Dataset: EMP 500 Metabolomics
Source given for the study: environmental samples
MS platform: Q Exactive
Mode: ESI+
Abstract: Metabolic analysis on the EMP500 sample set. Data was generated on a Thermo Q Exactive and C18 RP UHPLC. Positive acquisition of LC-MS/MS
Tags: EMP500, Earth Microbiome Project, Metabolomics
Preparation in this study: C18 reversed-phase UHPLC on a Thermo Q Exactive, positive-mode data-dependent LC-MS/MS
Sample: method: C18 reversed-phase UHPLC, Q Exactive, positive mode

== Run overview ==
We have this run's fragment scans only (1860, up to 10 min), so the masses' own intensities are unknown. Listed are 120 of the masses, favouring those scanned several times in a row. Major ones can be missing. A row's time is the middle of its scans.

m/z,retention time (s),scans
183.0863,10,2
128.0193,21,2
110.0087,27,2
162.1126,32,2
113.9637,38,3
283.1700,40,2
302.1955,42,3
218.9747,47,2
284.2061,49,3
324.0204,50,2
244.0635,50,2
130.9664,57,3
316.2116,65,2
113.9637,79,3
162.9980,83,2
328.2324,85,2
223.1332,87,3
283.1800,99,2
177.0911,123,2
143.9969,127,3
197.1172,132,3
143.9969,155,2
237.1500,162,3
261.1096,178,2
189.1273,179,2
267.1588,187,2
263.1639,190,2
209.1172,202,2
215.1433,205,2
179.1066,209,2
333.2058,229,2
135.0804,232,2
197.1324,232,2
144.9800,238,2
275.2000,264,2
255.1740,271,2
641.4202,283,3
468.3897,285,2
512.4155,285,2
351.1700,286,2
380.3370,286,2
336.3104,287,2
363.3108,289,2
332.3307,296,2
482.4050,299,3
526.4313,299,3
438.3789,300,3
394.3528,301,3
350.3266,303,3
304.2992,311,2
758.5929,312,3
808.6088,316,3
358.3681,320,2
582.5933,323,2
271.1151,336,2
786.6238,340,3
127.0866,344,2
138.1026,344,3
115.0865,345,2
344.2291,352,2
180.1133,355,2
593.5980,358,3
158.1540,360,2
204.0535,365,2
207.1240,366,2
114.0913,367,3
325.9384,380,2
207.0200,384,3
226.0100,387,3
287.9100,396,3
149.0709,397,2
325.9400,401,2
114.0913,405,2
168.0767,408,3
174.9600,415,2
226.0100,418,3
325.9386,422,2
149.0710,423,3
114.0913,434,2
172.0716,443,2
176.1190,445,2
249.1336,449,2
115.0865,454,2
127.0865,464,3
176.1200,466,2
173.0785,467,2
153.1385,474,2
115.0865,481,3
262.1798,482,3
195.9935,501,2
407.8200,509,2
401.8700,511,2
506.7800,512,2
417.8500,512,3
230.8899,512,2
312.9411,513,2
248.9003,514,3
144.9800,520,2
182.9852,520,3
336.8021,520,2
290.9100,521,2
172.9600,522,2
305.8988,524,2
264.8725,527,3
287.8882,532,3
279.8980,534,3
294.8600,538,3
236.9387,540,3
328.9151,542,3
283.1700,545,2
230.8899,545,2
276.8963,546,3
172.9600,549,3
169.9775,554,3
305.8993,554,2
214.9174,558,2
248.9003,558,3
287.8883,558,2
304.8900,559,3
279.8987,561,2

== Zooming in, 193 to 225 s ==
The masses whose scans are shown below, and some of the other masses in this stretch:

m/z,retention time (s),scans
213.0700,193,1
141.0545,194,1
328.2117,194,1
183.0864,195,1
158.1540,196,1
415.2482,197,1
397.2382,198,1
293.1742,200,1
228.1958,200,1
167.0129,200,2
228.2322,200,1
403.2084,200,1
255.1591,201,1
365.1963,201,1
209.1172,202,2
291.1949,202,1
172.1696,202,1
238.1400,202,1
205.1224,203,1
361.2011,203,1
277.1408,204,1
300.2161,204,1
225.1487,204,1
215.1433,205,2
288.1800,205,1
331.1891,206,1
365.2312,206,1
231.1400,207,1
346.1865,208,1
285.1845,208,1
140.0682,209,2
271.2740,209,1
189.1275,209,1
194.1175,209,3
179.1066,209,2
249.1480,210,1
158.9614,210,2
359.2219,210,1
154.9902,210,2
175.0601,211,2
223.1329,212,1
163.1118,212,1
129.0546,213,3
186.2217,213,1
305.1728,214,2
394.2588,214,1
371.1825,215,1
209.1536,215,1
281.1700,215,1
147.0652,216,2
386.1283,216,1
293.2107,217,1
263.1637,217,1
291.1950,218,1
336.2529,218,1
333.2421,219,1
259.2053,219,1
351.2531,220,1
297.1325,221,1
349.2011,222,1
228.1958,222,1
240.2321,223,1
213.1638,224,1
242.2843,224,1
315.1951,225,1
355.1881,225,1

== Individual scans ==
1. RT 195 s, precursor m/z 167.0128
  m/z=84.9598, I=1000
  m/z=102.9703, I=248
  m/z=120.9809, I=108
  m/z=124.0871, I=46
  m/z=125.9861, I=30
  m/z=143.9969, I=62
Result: Reads as inorganic or metal-containing ion.

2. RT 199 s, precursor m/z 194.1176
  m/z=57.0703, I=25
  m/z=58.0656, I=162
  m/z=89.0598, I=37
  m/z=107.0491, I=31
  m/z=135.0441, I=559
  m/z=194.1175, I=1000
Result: Ion C11H16NO2+, likely [M]+ of C11H16NO2; structure open.
Fragment ions: 57.0703: C4H9+ | 58.0656: C3H8N+ | 107.0491: C7H7O+ | 135.0441: C8H7O2+ | 194.1175: C11H16NO2+ precursor
Chance of each structure for C11H16NO2 [M]+: (4-carboxyphenyl)methyl-trimethylazanium, C[N+](C)(C)Cc1ccc(C(=O)O)cc1 0.57 | (3-carboxyphenyl)methyl-trimethylazanium, C[N+](C)(C)Cc1cccc(C(=O)O)c1 0.06 | not listed 0.37

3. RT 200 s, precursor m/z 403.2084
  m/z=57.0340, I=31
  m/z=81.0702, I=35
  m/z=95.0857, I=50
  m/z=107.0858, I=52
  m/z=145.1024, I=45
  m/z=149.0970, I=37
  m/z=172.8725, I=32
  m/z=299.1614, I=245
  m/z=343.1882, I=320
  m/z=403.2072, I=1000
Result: Ion C21H32NaO6+, likely [M+Na]+ of C21H32O6; structure open.
Fragment ions: 57.0340: C3H5O+ | 81.0702: C6H9+ | 95.0857: C7H11+ | 107.0858: C8H11+ | 149.0970: C10H13O+ | 299.1614: C17H24NaO3+ | 343.1882: C19H28NaO4+ | 403.2072: C21H32NaO6+ precursor
Chance of each structure for C21H32O6 [M+Na]+: COC(=O)C1OC23CC(OC(C)=O)C4C(C)(C)CCCC4(C)C2CCC1O3 0.19 | CC(=O)OC1C=CCC(C(C)=CC=CC(C)O)OC(=O)CC(O)CCC1C 0.06 | COC(=O)C1(C)CCCC2(C)C1CCC1=CC3(C(C)(C)OO)CCC12OO3 0.04 | C=CC1(C)CC(=O)C2(O)C(CC(OC(C)=O)C3C(C)(C)CCC(O)C32C)O1 0.04 | not listed 0.67

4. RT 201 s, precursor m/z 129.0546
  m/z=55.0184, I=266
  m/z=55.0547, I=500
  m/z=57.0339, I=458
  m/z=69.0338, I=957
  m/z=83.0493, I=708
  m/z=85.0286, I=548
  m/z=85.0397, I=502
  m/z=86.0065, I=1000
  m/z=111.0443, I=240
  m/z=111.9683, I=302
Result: Precursor loses H2O to 111.0443, CH2O2 to 83.0493, C2H4O2 to 69.0338, C2H2O3 to 55.0547. Fragments with one fitting formula: 111.0443 C6H7O2+, 85.0397 C3H5N2O+, 85.0286 C4H5O2+, 83.0493 C5H7O+, 69.0338 C4H5O+, 57.0339 C3H5O+, 55.0547 C4H7+, 55.0184 C3H3O+.

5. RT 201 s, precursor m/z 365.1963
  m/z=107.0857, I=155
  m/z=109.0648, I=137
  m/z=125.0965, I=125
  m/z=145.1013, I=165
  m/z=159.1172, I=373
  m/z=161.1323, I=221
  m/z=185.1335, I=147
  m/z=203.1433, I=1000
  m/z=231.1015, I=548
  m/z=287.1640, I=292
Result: Ion formula C20H29O6+; adduct and structure open.
Fragment ions: 107.0857: C8H11+ | 109.0648: C7H9O+ | 125.0965: C8H13O+ | 145.1013: C11H13+ | 159.1172: C12H15+ | 161.1323: C12H17+ | 185.1335: C14H17+ | 203.1433: C14H19O+ | 231.1015: C14H15O3+ | 287.1640: C18H23O3+

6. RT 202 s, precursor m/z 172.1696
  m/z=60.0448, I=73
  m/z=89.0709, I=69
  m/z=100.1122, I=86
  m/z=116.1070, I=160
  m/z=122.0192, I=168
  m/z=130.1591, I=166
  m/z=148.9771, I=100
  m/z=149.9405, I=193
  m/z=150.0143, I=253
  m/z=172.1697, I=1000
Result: Ion C10H22NO+, likely [M+H]+ of C10H21NO; structure open.

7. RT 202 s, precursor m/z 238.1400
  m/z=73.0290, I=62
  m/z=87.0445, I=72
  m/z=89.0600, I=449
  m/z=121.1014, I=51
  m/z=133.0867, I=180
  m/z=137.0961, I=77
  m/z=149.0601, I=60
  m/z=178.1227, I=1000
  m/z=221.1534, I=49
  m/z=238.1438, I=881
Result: Fragments with one fitting formula: 133.0867 C6H13O3+, 89.0600 C4H9O2+, 87.0445 C4H7O2+, 73.0290 C3H5O2+.

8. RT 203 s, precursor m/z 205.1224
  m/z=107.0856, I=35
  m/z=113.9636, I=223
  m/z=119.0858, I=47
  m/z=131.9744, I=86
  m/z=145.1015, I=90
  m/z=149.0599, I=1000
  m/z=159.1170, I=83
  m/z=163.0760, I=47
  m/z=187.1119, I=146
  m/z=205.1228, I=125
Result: Ion formula C13H17O2+; adduct and structure open.
Fragment ions: 119.0858: C9H11+ | 145.1015: C11H13+ | 149.0599: C9H9O2+ | 159.1170: C12H15+ | 163.0760: C10H11O2+ | 187.1119: C13H15O+ | 205.1228: C13H17O2+ precursor

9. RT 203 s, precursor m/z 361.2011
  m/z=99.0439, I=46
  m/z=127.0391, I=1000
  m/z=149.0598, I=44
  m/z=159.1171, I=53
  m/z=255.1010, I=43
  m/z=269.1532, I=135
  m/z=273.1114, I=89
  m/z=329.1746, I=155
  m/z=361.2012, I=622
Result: Ion formula C21H29O5+; adduct and structure open.
Fragment ions: 99.0439: C5H7O2+ | 127.0391: C6H7O3+ | 149.0598: C9H9O2+ | 159.1171: C12H15+ | 269.1532: C18H21O2+ | 273.1114: C16H17O4+ | 329.1746: C20H25O4+ | 361.2012: C21H29O5+ precursor

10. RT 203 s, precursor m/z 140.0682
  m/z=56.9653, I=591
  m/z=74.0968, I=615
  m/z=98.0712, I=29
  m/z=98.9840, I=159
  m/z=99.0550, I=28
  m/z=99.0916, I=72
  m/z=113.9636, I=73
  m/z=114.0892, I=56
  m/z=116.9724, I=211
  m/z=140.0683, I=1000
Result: Not annotated.

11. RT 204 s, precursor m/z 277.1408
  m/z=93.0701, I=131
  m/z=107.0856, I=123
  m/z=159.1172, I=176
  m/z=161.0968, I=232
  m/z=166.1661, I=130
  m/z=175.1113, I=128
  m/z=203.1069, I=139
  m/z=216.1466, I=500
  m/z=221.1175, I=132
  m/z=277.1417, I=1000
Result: Ion formula probably C14H22NaO4+. A better scan would help confirm this.

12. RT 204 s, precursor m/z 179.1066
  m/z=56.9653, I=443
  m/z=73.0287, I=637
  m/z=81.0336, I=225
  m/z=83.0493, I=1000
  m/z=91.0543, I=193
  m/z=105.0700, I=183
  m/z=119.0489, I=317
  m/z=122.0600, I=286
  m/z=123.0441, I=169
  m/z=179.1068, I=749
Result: Ion formula C11H15O2+; adduct and structure open.
Fragment ions: 73.0287: C3H5O2+ | 81.0336: C5H5O+ | 83.0493: C5H7O+ | 91.0543: C7H7+ | 105.0700: C8H9+ | 119.0489: C8H7O+ | 123.0441: C7H7O2+ | 179.1068: C11H15O2+ precursor

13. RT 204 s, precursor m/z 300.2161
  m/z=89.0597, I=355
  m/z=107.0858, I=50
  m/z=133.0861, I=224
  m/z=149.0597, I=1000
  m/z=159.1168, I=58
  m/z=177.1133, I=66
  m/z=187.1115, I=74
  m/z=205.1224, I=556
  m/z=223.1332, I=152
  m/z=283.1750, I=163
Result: Ion C16H30NO4+, likely [M+NH4]+ of C16H26O4; structure open. A better scan would help confirm this.
Fragment ions: 107.0858: C8H11+ | 149.0597: C9H9O2+ | 159.1168: C12H15+ | 187.1115: C13H15O+ | 205.1224: C13H17O2+ | 223.1332: C13H19O3+

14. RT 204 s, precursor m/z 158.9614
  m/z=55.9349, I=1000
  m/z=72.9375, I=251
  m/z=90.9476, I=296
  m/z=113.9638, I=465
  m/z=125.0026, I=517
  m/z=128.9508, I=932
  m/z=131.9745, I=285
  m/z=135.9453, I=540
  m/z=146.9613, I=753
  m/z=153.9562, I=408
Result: Reads as salt cluster ion.

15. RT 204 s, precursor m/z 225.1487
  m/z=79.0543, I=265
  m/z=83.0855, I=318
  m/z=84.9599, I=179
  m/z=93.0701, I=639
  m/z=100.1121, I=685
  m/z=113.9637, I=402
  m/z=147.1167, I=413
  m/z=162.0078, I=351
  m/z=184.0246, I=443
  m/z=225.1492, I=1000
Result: Ion formula C13H21O3+; adduct and structure open.
Fragment ions: 79.0543: C6H7+ | 83.0855: C6H11+ | 93.0701: C7H9+ | 147.1167: C11H15+ | 225.1492: C13H21O3+ precursor

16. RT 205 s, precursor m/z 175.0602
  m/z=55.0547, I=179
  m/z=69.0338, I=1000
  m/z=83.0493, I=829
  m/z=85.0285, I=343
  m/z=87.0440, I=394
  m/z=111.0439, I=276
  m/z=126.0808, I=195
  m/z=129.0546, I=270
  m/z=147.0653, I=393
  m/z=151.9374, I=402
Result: Ion C7H11O5+, likely [M+H]+ of C7H10O5; structure open.
Fragment ions: 55.0547: C4H7+ | 69.0338: C4H5O+ | 83.0493: C5H7O+ | 85.0285: C4H5O2+ | 87.0440: C4H7O2+ | 111.0439: C6H7O2+ | 129.0546: C6H9O3+ | 147.0653: C6H11O4+
Chance of each structure: O=COC1COC2C(O)COC12 as [M+H]+ 0.41 | [2-(3,4-dihydroxyoxolan-2-yl)-2-hydroxyethyl] formate, O=COCC(O)C1OCC(O)C1O as [M+H-H2O]+ 0.06 | 3,5,10,11-tetraoxatricyclo[6.2.1.02,6]undecan-7-ol, OC1C2COC(O2)C2OCOC12 as [M+H]+ 0.06 | not listed 0.47

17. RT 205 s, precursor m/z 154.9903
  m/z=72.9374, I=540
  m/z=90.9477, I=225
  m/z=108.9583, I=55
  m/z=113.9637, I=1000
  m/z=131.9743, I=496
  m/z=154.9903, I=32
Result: Reads as inorganic or metal-containing ion.

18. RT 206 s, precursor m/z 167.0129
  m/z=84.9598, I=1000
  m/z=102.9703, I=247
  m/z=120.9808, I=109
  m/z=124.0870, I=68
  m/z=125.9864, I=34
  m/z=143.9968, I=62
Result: Reads as inorganic or metal-containing ion.

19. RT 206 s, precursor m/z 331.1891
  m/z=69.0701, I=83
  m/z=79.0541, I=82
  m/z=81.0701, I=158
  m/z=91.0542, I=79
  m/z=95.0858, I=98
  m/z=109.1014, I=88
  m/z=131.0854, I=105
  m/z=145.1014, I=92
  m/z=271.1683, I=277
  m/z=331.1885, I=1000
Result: Precursor loses C2H4O2 to 271.1683. Fragments with one fitting formula: 145.1014 C11H13+, 131.0854 C10H11+, 109.1014 C8H13+, 95.0858 C7H11+, 91.0542 C7H7+, 81.0701 C6H9+, 79.0541 C6H7+, 69.0701 C5H9+. Formula candidates: C20H27O4+, score 0.24.

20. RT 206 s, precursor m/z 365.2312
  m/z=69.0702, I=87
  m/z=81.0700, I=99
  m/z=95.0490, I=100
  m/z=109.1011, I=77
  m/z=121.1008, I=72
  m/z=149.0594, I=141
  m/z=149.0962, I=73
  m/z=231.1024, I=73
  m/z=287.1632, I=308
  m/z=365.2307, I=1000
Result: Ion formula probably C21H33O5+.
Fragment ions: 69.0702: C5H9+ | 81.0700: C6H9+ | 95.0490: C6H7O+ | 109.1011: C8H13+ | 121.1008: C9H13+ | 149.0594: C9H9O2+ | 149.0962: C10H13O+ | 287.1632: C18H23O3+ | 365.2307: C21H33O5+ precursor

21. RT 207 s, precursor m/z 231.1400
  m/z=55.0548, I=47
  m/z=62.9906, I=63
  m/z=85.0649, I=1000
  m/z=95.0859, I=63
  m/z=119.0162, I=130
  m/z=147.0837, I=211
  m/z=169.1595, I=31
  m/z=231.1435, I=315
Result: Ion formula probably C12H23O2S+.
Fragment ions: 55.0548: C4H7+ | 62.9906: CH3OS+ | 85.0649: C5H9O+ | 95.0859: C7H11+ | 119.0162: C4H7O2S+ | 147.0837: C7H15OS+ | 231.1435: C12H23O2S+ precursor

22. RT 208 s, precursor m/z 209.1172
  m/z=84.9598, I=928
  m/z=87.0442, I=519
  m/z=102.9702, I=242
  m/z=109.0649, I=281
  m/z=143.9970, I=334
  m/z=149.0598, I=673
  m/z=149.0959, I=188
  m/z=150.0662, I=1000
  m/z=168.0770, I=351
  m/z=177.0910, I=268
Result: Ion formula C12H17O3+; adduct and structure open. A better scan would help confirm this.

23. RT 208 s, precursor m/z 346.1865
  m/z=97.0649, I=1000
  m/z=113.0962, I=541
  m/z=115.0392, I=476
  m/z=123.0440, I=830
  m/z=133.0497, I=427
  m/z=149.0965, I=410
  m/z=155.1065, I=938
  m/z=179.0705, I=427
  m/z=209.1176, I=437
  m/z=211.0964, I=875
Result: Formula candidates: C16H28NO7+, score 0.82. If right, neutral C16H24O7, [M+NH4]+. If C16H28NO7+: fragment formulas: 211.0964 C11H15O4+, 209.1176 C12H17O3+, 179.0705 C10H11O3+, 155.1065 C9H15O2+, 149.0965 C10H13O+, 133.0497 C5H9O4+, 123.0440 C7H7O2+, 115.0392 C5H7O3+, 113.0962 C7H13O+, 97.0649 C6H9O+.

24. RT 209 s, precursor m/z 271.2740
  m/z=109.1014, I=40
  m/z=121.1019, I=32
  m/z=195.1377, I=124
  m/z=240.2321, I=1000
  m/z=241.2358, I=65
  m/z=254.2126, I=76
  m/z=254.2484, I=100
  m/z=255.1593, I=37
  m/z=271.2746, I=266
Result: Ion C16H35N2O+, likely [M+H]+ of C16H34N2O; structure open.
Fragment ions: 109.1014: C8H13+ | 240.2321: C15H30NO+ | 254.2484: C16H32NO+ | 271.2746: C16H35N2O+ precursor
Chance of each structure for C16H34N2O [M+H]+: N-[3-(methylamino)propyl]dodecanamide, CCCCCCCCCCCC(=O)NCCCNC 0.16 | N-(3-aminopropyl)-N-methyldodecanamide, CCCCCCCCCCCC(=O)N(C)CCCN 0.08 | not listed 0.76

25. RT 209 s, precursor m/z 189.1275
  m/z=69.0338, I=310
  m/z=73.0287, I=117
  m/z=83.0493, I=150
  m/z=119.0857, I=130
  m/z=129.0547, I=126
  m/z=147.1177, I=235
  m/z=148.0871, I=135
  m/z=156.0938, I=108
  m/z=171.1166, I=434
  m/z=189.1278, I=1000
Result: Ion formula C13H17O+; adduct and structure open.
Fragment ions: 69.0338: C4H5O+ | 83.0493: C5H7O+ | 119.0857: C9H11+ | 147.1177: C11H15+ | 156.0938: C12H12+• | 171.1166: C13H15+ | 189.1278: C13H17O+ precursor

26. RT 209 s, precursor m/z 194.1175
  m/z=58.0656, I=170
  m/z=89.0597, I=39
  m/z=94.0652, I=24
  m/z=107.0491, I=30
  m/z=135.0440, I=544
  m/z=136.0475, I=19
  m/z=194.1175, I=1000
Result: Ion C11H16NO2+, likely [M]+ of C11H16NO2; structure open.
Fragment ions: 58.0656: C3H8N+ | 94.0652: C6H8N+ | 107.0491: C7H7O+ | 135.0440: C8H7O2+ | 194.1175: C11H16NO2+ precursor
Chance of each structure for C11H16NO2 [M]+: (4-carboxyphenyl)methyl-trimethylazanium, C[N+](C)(C)Cc1ccc(C(=O)O)cc1 0.57 | (3-carboxyphenyl)methyl-trimethylazanium, C[N+](C)(C)Cc1cccc(C(=O)O)c1 0.06 | not listed 0.37

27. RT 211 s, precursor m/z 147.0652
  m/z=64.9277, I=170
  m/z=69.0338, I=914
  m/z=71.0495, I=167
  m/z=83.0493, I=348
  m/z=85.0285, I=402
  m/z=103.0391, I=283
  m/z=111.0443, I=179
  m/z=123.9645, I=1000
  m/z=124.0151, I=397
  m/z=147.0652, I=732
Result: Ion formula C6H11O4+; adduct and structure open.
Fragment ions: 69.0338: C4H5O+ | 71.0495: C4H7O+ | 83.0493: C5H7O+ | 85.0285: C4H5O2+ | 103.0391: C4H7O3+ | 111.0443: C6H7O2+ | 147.0652: C6H11O4+ precursor
Chance of each structure: Isosorbide, OC1COC2C(O)COC12 as [M+H]+ 0.21 | 1,5-anhydro-glucitol, OCC1OCC(O)C(O)C1O as [M+H-H2O]+ 0.08 | Arabino-2-deoxyhexose, OCC1OC(O)CC(O)C1O as [M+H-H2O]+ 0.07 | 2-[(1R)-1,2-dihydroxyethyl]oxolane-3,4-diol, OCC(O)C1OCC(O)C1O as [M+H-H2O]+ 0.05 | 5-[(1R)-1,2-dihydroxyethyl]oxolane-2,4-diol, OCC(O)C1OC(O)CC1O as [M+H-H2O]+ 0.03 | not listed 0.56

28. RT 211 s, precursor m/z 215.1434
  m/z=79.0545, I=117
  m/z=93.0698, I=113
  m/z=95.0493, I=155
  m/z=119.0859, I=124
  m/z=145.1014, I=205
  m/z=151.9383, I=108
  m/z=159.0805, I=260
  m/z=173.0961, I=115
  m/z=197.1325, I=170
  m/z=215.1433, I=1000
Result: Ion formula C15H19O+; adduct and structure open. Possibly formed in the source.
Fragment ions: 79.0545: C6H7+ | 93.0698: C7H9+ | 95.0493: C6H7O+ | 119.0859: C9H11+ | 145.1014: C11H13+ | 159.0805: C11H11O+ | 173.0961: C12H13O+ | 197.1325: C15H17+ | 215.1433: C15H19O+ precursor

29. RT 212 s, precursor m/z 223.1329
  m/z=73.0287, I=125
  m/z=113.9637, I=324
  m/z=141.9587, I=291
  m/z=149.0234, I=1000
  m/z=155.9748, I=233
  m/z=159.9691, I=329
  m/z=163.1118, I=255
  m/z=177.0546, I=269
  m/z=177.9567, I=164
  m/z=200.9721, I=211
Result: Ion formula probably C13H19O3+. Some main peaks are unassigned, so the spectrum may be mixed.

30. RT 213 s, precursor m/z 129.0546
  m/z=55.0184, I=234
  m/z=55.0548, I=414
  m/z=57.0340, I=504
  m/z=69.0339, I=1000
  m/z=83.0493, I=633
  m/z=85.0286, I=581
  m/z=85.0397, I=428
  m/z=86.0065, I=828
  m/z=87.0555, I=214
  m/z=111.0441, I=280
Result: Precursor loses H2O to 111.0441, CH2O2 to 83.0493, C2H4O2 to 69.0339, C2H2O3 to 55.0548. Fragments with one fitting formula: 87.0555 C3H7N2O+, 85.0397 C3H5N2O+, 85.0286 C4H5O2+, 83.0493 C5H7O+, 69.0339 C4H5O+, 57.0340 C3H5O+, 55.0548 C4H7+, 55.0184 C3H3O+.

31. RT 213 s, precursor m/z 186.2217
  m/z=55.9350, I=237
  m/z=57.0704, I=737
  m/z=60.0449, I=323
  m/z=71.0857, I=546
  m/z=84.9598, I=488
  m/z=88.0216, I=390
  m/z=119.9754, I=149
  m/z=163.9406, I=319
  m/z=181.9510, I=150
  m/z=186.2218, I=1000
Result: Ion formula C12H28N+; adduct and structure open. A better scan would help confirm this. Some main peaks are unassigned, so the spectrum may be mixed.

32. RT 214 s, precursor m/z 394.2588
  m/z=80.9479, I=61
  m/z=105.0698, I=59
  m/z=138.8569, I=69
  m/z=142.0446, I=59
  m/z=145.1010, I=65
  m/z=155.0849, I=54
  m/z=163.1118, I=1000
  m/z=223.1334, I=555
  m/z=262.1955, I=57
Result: Ion formula probably C22H36NO5+.
Fragment ions: 105.0698: C8H9+ | 145.1010: C11H13+ | 155.0849: C12H11+ | 163.1118: C11H15O+ | 223.1334: C13H19O3+
Chance of each structure for C22H35NO5 [M+H]+: CCCC(=O)CC(C)(C)c1c(C)cc(C)cc1OC(=O)OCCOCCNC 0.12 | not listed 0.88

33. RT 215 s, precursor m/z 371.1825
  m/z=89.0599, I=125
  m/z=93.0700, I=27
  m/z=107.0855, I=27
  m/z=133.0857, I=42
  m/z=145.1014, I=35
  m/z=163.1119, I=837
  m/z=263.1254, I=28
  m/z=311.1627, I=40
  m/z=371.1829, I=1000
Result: Ion formula probably C20H28NaO5+.
Fragment ions: 145.1014: C11H13+ | 163.1119: C11H15O+ | 311.1627: C18H24NaO3+ | 371.1829: C20H28NaO5+ precursor

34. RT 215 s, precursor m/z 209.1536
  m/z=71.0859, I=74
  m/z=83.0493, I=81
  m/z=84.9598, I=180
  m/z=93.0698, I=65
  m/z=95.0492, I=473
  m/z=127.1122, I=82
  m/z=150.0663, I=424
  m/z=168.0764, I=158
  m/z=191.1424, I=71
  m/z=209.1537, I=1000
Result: Ion formula probably C13H21O2+. A better scan would help confirm this.
Fragment ions: 71.0859: C5H11+ | 83.0493: C5H7O+ | 93.0698: C7H9+ | 95.0492: C6H7O+ | 127.1122: C8H15O+ | 191.1424: C13H19O+ | 209.1537: C13H21O2+ precursor

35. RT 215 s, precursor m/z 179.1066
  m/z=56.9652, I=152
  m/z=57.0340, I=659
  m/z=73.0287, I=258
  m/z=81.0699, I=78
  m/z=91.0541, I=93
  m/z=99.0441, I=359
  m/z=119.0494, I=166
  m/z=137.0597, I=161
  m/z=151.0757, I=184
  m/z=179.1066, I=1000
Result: Ion C11H15O2+, likely [M+H]+ of C11H14O2; structure open.
Fragment ions: 57.0340: C3H5O+ | 73.0287: C3H5O2+ | 81.0699: C6H9+ | 91.0541: C7H7+ | 99.0441: C5H7O2+ | 119.0494: C8H7O+ | 137.0597: C8H9O2+ | 151.0757: C9H11O2+ | 179.1066: C11H15O2+ precursor

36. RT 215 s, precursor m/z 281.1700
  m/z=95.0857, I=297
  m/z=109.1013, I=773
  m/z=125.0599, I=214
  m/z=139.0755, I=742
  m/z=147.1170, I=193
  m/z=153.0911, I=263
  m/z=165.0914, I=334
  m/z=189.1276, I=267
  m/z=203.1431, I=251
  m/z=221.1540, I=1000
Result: Fragments with one fitting formula: 147.1170 C11H15+, 109.1013 C8H13+, 95.0857 C7H11+.

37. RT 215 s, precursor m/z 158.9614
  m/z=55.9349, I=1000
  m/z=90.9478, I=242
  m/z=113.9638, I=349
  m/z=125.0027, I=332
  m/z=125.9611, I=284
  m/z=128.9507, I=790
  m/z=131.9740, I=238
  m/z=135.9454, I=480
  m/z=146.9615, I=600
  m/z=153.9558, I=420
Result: Reads as salt cluster ion.

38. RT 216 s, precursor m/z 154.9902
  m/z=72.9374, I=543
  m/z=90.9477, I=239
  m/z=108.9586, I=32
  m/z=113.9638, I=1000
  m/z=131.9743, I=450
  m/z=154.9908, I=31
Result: Reads as inorganic or metal-containing ion.

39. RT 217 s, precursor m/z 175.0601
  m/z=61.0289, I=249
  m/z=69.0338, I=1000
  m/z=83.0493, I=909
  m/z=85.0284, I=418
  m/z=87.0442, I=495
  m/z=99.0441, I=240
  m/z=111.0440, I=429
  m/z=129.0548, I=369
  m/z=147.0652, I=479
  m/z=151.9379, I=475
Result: Ion formula C7H11O5+; adduct and structure open.
Fragment ions: 61.0289: C2H5O2+ | 69.0338: C4H5O+ | 83.0493: C5H7O+ | 85.0284: C4H5O2+ | 87.0442: C4H7O2+ | 99.0441: C5H7O2+ | 111.0440: C6H7O2+ | 129.0548: C6H9O3+ | 147.0652: C6H11O4+

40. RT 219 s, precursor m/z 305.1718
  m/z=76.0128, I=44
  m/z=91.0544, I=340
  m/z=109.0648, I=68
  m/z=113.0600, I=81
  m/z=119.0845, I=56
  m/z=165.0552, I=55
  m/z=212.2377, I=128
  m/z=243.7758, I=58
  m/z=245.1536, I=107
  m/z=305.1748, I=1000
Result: Fragments with one fitting formula: 113.0600 C6H9O2+, 91.0544 C7H7+.

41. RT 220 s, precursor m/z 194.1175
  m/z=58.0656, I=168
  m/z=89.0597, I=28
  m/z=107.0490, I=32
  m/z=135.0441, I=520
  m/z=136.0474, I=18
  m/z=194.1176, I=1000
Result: Ion C11H16NO2+, likely [M]+ of C11H16NO2; structure open.
Fragment ions: 58.0656: C3H8N+ | 107.0490: C7H7O+ | 135.0441: C8H7O2+ | 194.1176: C11H16NO2+ precursor
Chance of each structure for C11H16NO2 [M]+: (4-carboxyphenyl)methyl-trimethylazanium, C[N+](C)(C)Cc1ccc(C(=O)O)cc1 0.57 | (3-carboxyphenyl)methyl-trimethylazanium, C[N+](C)(C)Cc1cccc(C(=O)O)c1 0.06 | not listed 0.37

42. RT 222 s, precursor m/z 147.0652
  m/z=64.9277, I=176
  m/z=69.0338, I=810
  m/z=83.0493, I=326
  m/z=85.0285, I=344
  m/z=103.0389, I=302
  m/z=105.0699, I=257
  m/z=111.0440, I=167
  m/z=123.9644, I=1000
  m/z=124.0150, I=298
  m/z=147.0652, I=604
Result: Ion formula C6H11O4+; adduct and structure open.
Fragment ions: 69.0338: C4H5O+ | 83.0493: C5H7O+ | 85.0285: C4H5O2+ | 103.0389: C4H7O3+ | 111.0440: C6H7O2+ | 147.0652: C6H11O4+ precursor
Chance of each structure: Isosorbide, OC1COC2C(O)COC12 as [M+H]+ 0.21 | 1,5-anhydro-glucitol, OCC1OCC(O)C(O)C1O as [M+H-H2O]+ 0.08 | Arabino-2-deoxyhexose, OCC1OC(O)CC(O)C1O as [M+H-H2O]+ 0.07 | 2-[(1R)-1,2-dihydroxyethyl]oxolane-3,4-diol, OCC(O)C1OCC(O)C1O as [M+H-H2O]+ 0.05 | 5-[(1R)-1,2-dihydroxyethyl]oxolane-2,4-diol, OCC(O)C1OC(O)CC1O as [M+H-H2O]+ 0.03 | not listed 0.56

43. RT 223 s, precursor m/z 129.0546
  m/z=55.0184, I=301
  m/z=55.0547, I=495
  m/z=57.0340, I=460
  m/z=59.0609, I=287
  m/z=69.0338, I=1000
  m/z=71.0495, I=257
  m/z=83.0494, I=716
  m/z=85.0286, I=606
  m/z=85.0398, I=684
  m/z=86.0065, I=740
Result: Precursor loses CH2O2 to 83.0494, C2H4O2 to 69.0338, C2H2O3 to 55.0547. Fragments with one fitting formula: 85.0398 C3H5N2O+, 85.0286 C4H5O2+, 83.0494 C5H7O+, 71.0495 C4H7O+, 69.0338 C4H5O+, 59.0609 C2H7N2+, 57.0340 C3H5O+, 55.0547 C4H7+, 55.0184 C3H3O+.

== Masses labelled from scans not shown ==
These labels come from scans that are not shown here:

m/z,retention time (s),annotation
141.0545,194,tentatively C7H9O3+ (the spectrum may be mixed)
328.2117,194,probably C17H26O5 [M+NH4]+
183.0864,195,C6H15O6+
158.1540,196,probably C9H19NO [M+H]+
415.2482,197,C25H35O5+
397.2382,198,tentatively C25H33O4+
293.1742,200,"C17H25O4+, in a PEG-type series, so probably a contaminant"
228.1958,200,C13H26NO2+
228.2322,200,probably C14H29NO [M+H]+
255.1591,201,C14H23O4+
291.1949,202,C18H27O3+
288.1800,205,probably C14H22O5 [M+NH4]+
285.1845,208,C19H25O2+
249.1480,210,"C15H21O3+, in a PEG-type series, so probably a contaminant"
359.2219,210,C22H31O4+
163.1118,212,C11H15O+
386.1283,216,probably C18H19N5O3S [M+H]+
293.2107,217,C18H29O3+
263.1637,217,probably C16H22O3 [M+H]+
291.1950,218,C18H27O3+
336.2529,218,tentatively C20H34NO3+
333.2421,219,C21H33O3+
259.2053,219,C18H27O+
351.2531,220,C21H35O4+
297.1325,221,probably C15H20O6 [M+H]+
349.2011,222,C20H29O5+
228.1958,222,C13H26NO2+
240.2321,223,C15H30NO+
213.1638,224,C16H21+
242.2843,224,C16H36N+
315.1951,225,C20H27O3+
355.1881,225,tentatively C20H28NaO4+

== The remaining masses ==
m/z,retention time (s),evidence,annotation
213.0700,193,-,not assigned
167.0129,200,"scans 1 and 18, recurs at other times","probably an inorganic or metal-containing ion (perhaps background, or a peak's tail)"
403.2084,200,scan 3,probably C21H32O6 [M+Na]+
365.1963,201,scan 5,C20H29O6+
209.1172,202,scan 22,probably C12H17O3+
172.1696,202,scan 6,probably C10H21NO [M+H]+
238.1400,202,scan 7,not assigned
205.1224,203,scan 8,"C13H17O2+, in a PEG-type series, so probably a contaminant"
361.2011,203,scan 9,C21H29O5+
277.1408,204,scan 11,tentatively C14H22NaO4+
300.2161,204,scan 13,probably C16H26O4 [M+NH4]+
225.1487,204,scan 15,C13H21O3+
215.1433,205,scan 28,C15H19O+
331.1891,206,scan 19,not assigned
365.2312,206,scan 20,tentatively C21H33O5+
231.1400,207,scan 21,tentatively C12H23O2S+
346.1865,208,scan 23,not assigned
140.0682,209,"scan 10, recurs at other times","not assigned (perhaps background, or a peak's tail)"
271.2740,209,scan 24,probably C16H34N2O [M+H]+
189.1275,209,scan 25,C13H17O+
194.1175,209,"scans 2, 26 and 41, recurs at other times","probably C11H16NO2 [M]+ (perhaps background, or a peak's tail)"
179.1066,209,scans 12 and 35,probably C11H14O2 [M+H]+
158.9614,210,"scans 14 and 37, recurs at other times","probably a salt cluster ion (perhaps background, or a peak's tail)"
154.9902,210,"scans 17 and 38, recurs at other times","probably an inorganic or metal-containing ion (perhaps background, or a peak's tail)"
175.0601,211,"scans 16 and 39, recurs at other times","probably C7H10O5 [M+H]+ (perhaps background, or a peak's tail)"
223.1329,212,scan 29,tentatively C13H19O3+ (the spectrum may be mixed)
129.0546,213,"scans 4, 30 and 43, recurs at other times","not assigned (perhaps background, or a peak's tail)"
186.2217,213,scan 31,probably C12H28N+ (the spectrum may be mixed)
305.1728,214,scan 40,not assigned
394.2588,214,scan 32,tentatively C22H36NO5+
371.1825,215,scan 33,tentatively C20H28NaO5+
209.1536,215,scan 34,tentatively C13H21O2+
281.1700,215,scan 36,not assigned
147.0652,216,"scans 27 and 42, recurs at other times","C6H11O4+ (perhaps background, or a peak's tail)"